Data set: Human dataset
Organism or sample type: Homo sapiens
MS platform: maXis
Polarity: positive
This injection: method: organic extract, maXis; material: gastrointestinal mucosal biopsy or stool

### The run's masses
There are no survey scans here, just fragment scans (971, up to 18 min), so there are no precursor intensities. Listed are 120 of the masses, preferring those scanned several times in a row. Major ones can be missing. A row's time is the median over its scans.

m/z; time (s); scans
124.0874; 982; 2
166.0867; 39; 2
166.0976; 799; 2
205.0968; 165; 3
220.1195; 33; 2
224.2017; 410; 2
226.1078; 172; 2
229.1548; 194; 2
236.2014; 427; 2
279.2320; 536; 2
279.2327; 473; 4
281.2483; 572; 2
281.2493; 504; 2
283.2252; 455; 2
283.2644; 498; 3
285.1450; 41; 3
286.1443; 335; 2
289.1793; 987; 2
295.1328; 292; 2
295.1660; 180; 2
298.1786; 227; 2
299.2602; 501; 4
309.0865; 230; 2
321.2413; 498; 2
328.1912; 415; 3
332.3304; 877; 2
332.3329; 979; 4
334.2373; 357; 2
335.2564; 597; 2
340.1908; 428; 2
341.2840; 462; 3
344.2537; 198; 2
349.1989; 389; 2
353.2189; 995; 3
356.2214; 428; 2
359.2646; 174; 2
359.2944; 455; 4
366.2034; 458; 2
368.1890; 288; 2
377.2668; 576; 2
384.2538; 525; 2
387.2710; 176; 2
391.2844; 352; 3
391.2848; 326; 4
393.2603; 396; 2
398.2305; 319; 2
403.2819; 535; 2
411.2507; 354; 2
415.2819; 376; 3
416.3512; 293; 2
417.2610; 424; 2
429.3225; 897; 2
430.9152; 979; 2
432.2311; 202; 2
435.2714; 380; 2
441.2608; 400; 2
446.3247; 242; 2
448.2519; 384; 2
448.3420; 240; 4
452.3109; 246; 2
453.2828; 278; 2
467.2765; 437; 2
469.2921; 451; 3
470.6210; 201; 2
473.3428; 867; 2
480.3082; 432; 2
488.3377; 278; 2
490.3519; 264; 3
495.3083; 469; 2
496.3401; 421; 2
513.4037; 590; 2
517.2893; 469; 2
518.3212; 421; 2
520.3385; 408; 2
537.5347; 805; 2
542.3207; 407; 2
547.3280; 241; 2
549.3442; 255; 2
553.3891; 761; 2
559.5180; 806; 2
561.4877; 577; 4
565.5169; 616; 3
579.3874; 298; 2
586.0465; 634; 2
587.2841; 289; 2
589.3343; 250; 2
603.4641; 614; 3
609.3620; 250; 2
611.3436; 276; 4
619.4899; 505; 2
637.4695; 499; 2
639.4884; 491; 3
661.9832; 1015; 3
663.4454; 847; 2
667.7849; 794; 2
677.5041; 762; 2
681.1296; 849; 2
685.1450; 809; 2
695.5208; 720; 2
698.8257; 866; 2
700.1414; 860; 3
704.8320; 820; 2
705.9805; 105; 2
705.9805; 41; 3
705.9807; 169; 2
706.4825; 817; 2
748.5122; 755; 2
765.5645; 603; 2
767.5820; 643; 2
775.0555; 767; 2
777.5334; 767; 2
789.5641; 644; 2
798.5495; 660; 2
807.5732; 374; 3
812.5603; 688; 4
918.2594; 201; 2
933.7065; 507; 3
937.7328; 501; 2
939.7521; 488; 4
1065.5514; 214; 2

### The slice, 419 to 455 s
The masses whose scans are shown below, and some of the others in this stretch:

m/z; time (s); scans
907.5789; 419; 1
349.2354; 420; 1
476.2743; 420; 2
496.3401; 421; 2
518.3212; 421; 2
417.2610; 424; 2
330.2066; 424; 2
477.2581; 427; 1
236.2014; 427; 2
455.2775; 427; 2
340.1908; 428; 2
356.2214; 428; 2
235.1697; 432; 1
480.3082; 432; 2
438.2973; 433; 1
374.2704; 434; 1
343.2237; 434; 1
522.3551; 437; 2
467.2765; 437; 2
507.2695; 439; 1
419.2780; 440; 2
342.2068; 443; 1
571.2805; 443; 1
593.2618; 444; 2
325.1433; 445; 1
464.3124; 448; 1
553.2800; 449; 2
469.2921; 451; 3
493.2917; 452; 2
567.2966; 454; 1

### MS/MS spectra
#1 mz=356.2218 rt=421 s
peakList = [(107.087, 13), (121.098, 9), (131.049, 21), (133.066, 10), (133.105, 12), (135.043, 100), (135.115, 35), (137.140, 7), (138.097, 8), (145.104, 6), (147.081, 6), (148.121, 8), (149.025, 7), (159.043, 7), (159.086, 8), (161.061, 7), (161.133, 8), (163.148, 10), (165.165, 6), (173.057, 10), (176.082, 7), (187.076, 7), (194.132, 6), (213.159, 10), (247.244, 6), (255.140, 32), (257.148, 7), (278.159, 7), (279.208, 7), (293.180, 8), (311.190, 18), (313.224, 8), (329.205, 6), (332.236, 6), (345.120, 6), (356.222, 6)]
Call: Ion formula C22H30NO3+; adduct and structure open.
Fragment ions: 131.049 C9H7O+; 133.066 C9H9O+; 135.043 C8H7O2+; 135.115 C10H15+; 147.081 C10H11O+; 159.043 C10H7O2+; 161.133 C12H17+; 163.148 C12H19+; 165.165 C12H21+; 187.076 C12H11O2+; 279.208 C21H27+; 356.222 precursor

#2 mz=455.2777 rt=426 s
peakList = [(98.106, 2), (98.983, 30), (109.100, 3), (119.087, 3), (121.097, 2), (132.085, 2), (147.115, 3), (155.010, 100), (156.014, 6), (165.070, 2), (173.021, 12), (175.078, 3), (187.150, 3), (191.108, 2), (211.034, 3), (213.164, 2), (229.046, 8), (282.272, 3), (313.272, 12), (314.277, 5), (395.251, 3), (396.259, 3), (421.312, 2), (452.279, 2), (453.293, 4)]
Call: Best ion formula, uncertain: C26H40NaO5+. This ion alone may not settle the call.
Fragment ions: 173.021 C8H6NaO3+; 229.046 C11H10NaO4+; 313.272 C19H37O3+

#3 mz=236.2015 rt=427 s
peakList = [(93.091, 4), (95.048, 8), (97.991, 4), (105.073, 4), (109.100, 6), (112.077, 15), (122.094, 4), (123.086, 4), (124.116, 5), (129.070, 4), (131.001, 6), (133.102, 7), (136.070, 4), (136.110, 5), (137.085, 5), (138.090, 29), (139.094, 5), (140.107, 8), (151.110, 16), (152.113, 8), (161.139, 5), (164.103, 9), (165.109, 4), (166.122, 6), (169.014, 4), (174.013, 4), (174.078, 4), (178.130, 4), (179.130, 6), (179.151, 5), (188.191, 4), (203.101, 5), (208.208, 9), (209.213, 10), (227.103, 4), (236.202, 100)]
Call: Best ion formula, uncertain: C15H26NO+.

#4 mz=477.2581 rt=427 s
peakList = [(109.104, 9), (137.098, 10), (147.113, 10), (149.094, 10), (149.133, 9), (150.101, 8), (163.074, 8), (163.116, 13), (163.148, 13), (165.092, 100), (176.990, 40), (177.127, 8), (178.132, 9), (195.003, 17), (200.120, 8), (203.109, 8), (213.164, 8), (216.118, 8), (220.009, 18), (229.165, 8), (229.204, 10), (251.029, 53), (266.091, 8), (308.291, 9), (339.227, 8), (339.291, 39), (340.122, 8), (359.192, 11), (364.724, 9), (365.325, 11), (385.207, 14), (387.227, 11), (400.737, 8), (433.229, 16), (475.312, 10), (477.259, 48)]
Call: Low-mass fragments fit 163.148 C12H19+, 149.133 C11H17+.

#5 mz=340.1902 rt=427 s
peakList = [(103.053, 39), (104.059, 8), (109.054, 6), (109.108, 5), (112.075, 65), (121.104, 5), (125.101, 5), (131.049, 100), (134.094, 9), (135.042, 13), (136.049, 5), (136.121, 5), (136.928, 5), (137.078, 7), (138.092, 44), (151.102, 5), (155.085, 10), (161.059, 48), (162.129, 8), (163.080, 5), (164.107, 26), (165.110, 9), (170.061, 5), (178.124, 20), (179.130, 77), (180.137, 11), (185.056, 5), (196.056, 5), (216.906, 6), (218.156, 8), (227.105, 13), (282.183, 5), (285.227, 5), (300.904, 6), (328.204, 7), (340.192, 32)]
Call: Ion formula C21H26NO3+; adduct and structure open. Class: Benzodioxoles.
Fragment ions: 103.053 C8H7+; 112.075 C6H10NO+; 131.049 C9H7O+; 138.092 C8H12NO+; 155.085 C12H11+; 161.059 C10H9O2+; 164.107 C10H14NO+; 170.061 C11H8NO+; 178.124 C11H16NO+; 180.137 C11H18NO+; 227.105 C15H15O2+; 282.183 C19H24NO+; 340.192 precursor

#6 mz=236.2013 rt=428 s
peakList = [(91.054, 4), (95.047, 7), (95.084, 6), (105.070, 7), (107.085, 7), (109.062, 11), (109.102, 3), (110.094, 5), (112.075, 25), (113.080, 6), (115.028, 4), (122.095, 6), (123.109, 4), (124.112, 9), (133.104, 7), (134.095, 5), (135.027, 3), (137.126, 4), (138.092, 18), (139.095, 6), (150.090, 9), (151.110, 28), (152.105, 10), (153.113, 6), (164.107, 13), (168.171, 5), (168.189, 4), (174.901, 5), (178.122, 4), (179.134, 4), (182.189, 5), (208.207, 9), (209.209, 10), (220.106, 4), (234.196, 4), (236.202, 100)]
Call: Likely the lipid FA 10:2 amide of piperidine (C15H25NO, [M+H]+).

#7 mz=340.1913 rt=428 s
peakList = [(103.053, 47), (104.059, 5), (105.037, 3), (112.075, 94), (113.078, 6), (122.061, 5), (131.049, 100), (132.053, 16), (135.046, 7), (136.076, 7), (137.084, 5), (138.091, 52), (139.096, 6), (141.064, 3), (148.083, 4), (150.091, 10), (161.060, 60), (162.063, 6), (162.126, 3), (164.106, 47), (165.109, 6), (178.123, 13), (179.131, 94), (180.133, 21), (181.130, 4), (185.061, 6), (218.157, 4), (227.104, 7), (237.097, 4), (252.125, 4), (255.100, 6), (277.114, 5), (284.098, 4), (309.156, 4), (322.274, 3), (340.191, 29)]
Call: Ion formula C21H26NO3+; adduct and structure open. Class: Benzodioxoles.
Fragment ions: 103.053 C8H7+; 112.075 C6H10NO+; 122.061 C7H8NO+; 131.049 C9H7O+; 136.076 C8H10NO+; 138.091 C8H12NO+; 150.091 C9H12NO+; 161.060 C10H9O2+; 164.106 C10H14NO+; 178.123 C11H16NO+; 255.100 C16H15O3+; 340.191 precursor

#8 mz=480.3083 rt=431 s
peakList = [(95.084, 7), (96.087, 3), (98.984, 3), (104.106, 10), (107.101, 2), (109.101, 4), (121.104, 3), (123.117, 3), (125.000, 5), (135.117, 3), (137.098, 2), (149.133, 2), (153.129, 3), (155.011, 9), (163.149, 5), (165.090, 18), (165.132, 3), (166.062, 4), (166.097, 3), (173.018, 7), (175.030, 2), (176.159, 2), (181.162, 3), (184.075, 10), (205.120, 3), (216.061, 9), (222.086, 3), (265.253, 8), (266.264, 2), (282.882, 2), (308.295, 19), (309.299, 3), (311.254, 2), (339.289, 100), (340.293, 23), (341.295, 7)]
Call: Ion formula C23H47NO7P+; adduct and structure open. Class: Glycerophospholipids.
Fragment ions: 95.084 C7H11+; 104.106 C5H14NO+; 125.000 C2H6O4P+; 163.149 C12H19+; 165.090 C10H13O2+; 166.062 C5H13NO3P+; 184.075 C12H10NO+; 216.061 C5H15NO6P+; 265.253 C18H33O+; 308.295 C20H38NO+; 339.289 C21H39O3+

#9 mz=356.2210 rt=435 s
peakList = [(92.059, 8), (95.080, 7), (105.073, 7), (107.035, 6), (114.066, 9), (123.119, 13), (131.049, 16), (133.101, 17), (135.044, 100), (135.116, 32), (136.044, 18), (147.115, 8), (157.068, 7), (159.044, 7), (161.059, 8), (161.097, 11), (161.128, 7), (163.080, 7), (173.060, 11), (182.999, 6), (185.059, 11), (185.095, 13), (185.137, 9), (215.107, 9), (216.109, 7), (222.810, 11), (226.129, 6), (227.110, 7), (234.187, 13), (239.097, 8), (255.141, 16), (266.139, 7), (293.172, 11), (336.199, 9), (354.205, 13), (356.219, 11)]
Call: Ion formula C22H30NO3+; adduct and structure open.
Fragment ions: 131.049 C9H7O+; 133.101 C10H13+; 135.044 C8H7O2+; 135.116 C10H15+; 147.115 C11H15+; 159.044 C10H7O2+; 161.059 C10H9O2+; 173.060 C11H9O2+; 185.059 C12H9O2+; 185.095 C13H13O+; 215.107 C14H15O2+; 356.219 precursor

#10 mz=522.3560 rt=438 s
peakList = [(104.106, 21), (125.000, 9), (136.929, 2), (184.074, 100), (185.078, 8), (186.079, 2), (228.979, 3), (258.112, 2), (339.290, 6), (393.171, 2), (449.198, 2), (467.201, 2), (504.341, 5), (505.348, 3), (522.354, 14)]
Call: Lipid: LPC 18:1 (C26H52NO7P, [M+H]+). Double-bond position and branching are not determined.
Fragment ions: 104.106 C5H14NO+; 125.000 C2H6O4P+; 339.290 C21H39O3+; 504.341 C26H51NO6P+; 522.354 precursor

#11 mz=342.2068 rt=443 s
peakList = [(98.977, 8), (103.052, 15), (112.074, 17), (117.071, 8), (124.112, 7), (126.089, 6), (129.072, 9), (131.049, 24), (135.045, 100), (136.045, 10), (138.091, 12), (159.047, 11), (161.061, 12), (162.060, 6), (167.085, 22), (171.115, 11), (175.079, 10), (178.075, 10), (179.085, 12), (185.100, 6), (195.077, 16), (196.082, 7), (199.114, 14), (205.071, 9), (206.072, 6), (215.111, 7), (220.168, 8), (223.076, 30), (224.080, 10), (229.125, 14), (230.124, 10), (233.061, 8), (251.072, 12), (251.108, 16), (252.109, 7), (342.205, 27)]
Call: Ion formula C21H28NO3+; adduct and structure open. Class: Benzodioxoles.
Fragment ions: 112.074 C6H10NO+; 124.112 C8H14N+; 131.049 C9H7O+; 135.045 C8H7O2+; 138.091 C8H12NO+; 167.085 C13H11+; 171.115 C13H15+; 179.085 C14H11+; 220.168 C14H22NO+; 342.205 precursor

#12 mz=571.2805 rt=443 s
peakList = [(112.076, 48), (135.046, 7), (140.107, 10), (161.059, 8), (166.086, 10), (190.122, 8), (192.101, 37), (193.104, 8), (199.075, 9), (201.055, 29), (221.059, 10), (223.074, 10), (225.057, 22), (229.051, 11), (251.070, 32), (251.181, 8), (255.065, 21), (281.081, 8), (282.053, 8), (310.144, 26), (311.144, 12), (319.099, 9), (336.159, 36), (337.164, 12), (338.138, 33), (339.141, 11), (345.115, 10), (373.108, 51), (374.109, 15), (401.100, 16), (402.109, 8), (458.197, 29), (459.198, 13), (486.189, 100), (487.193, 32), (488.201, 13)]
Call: Likely formula C34H38N2O6 ([M+H]+, ion C34H39N2O6+).
Fragment ions: 112.076 C6H10NO+; 140.107 C8H14NO+; 161.059 C10H9O2+; 166.086 C9H12NO2+; 190.122 C12H16NO+; 192.101 C11H14NO2+; 199.075 C13H11O2+; 201.055 C12H9O3+; 221.059 C15H9O2+; 223.074 C15H11O2+; 251.070 C16H11O3+; 251.181 C19H23+; 255.065 C15H11O4+; 281.081 C17H13O4+; 310.144 C19H20NO3+; 336.159 C21H22NO3+; 338.138 C20H20NO4+; 373.108 C23H17O5+; 401.100 C24H17O6+; 458.197 C28H28NO5+; 486.189 C29H28NO6+
Structure candidates for C34H38N2O6 [M+H]+, most likely first: O=C(C1C=CC(c2ccc3c(c2)OCO3)C(C=Cc2ccc3c(c2)OCO3)C1C(=O)N1CCCCC1)N1CCCCC1 14%; O=C(C1C=CC(c2ccc3c(c2)OCO3)C(C(=O)N2CCCCC2)C1C=Cc1ccc2c(c1)OCO2)N1CCCCC1 5%; O=C(C=CC1C(C(=O)N2CCCCC2)C(C=Cc2ccc3c(c2)OCO3)C1c1ccc2c(c1)OCO2)N1CCCCC1 3%; O=C(C=CC1C(C(=O)N2CCCCC2)C=CC(c2ccc3c(c2)OCO3)C1c1ccc2c(c1)OCO2)N1CCCCC1 3%; none of these 75%

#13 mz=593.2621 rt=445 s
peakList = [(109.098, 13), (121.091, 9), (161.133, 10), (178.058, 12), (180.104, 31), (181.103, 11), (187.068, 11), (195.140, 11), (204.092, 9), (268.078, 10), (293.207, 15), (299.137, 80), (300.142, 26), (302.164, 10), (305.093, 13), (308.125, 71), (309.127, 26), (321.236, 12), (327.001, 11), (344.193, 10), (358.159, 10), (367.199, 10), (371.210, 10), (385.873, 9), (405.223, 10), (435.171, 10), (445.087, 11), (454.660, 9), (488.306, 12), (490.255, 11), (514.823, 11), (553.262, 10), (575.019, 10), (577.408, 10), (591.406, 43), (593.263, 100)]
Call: Appears at about the same time as scan 12, and together they fit one molecule, C34H38N2O6, as [M+H]+ there and [M+Na]+ here. That would make the ion C34H38N2NaO6+.
Fragment ions: 161.133 C12H17+; 187.068 C5H12N2NaO4+; 268.078 C10H15NNaO6+; 308.125 C17H19NNaO3+; 593.263 precursor

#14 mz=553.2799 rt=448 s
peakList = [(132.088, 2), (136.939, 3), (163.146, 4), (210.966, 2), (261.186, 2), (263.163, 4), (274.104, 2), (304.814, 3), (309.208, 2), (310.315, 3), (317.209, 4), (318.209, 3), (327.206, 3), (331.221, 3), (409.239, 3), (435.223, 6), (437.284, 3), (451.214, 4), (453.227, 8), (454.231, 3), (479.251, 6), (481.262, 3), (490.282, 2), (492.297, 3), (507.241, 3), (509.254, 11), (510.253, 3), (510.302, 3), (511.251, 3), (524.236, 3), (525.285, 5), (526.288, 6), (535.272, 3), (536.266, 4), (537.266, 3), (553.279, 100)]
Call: Losses from the precursor: H2O to 535.272, CO to 525.285.

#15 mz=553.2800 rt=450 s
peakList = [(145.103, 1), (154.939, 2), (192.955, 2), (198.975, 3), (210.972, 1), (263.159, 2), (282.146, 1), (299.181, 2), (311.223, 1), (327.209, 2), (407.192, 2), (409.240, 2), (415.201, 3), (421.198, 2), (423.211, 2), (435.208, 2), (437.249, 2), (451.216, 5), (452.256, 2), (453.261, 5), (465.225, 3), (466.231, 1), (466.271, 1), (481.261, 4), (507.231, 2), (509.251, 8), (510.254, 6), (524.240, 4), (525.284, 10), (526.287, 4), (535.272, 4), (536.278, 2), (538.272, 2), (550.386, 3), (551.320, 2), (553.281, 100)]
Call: Losses from the precursor: CO to 525.284. Ranked ion formulas (unconfirmed): C33H37N4O4+ 0.12.

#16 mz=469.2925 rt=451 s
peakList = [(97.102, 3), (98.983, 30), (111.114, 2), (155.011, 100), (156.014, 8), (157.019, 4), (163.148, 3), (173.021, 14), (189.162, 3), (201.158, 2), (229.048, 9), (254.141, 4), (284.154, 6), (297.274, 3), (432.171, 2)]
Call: A weak lead: LPG O-16:1, C22H45O8P, [M+H]+.
Fragment ions: 98.983 H4O4P+; 155.011 C3H8O5P+

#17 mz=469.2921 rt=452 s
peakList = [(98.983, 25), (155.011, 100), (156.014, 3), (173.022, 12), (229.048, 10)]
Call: A weak lead: LPG O-16:1, C22H45O8P, [M+H]+.
Fragment ions: 98.983 H4O4P+; 155.011 C3H8O5P+

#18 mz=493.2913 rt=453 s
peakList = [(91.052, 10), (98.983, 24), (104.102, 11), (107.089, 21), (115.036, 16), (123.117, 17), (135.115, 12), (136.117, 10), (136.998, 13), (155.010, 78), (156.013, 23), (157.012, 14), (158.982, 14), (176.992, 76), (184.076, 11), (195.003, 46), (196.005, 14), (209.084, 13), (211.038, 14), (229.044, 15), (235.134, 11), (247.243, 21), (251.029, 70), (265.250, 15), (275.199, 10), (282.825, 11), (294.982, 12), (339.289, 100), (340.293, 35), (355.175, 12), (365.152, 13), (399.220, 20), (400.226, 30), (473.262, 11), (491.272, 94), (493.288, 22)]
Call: Best ion formula, uncertain: C22H47NaO8P+. This ion alone may not settle the call.
Fragment ions: 115.036 C3H8NaO3+; 123.117 C9H15+; 136.998 CH7NaO4P+; 176.992 C3H7NaO5P+; 195.003 C3H9NaO6P+; 235.134 C14H19O3+; 247.243 C18H31+; 265.250 C16H34NaO+; 493.288 precursor

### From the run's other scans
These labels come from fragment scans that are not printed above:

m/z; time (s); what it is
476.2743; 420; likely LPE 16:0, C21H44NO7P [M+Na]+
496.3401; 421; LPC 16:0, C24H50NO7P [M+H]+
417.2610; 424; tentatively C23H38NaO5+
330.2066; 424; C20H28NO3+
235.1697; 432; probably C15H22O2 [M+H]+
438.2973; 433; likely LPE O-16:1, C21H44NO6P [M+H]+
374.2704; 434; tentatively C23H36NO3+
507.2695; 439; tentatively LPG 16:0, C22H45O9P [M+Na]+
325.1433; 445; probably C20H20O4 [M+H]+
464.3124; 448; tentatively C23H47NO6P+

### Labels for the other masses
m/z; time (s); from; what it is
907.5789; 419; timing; probably [2M+H]+ of the molecule that gives 476.2743 (likely LPE 16:0)
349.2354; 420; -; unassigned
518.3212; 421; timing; probably [M+Na]+ of the molecule that gives 496.3401 (LPC 16:0)
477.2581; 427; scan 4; unassigned
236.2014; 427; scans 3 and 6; likely FA 10:2 amide of piperidine, C15H25NO [M+H]+
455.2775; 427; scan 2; tentatively C26H40NaO5+
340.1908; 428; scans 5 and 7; C21H26NO3+
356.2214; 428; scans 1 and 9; C22H30NO3+
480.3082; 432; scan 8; C23H47NO7P+
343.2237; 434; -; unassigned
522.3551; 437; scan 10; LPC 18:1, C26H52NO7P [M+H]+
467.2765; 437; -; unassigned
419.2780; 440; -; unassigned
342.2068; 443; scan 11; C21H28NO3+
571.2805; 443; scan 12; probably C34H38N2O6 [M+H]+
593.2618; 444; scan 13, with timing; probably [M+Na]+ of the molecule that gives 571.2805 (C34H38N2O6)
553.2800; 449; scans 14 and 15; unassigned
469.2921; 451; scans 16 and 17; tentatively LPG O-16:1, C22H45O8P [M+H]+
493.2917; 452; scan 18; tentatively C22H47NaO8P+
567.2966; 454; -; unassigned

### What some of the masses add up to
- At 420 s, 2 masses probably come from one molecule, likely LPE 16:0 (C21H44NO7P): 476.2743 [M+Na]+ and 907.5789 [2M+H]+.
- At 421 s, 2 masses probably come from one molecule, LPC 16:0 (C24H50NO7P): 496.3401 [M+H]+ and 518.3212 [M+Na]+.
- At 443 s, 2 masses probably come from one molecule, C34H38N2O6: 571.2805 [M+H]+ and 593.2618 [M+Na]+.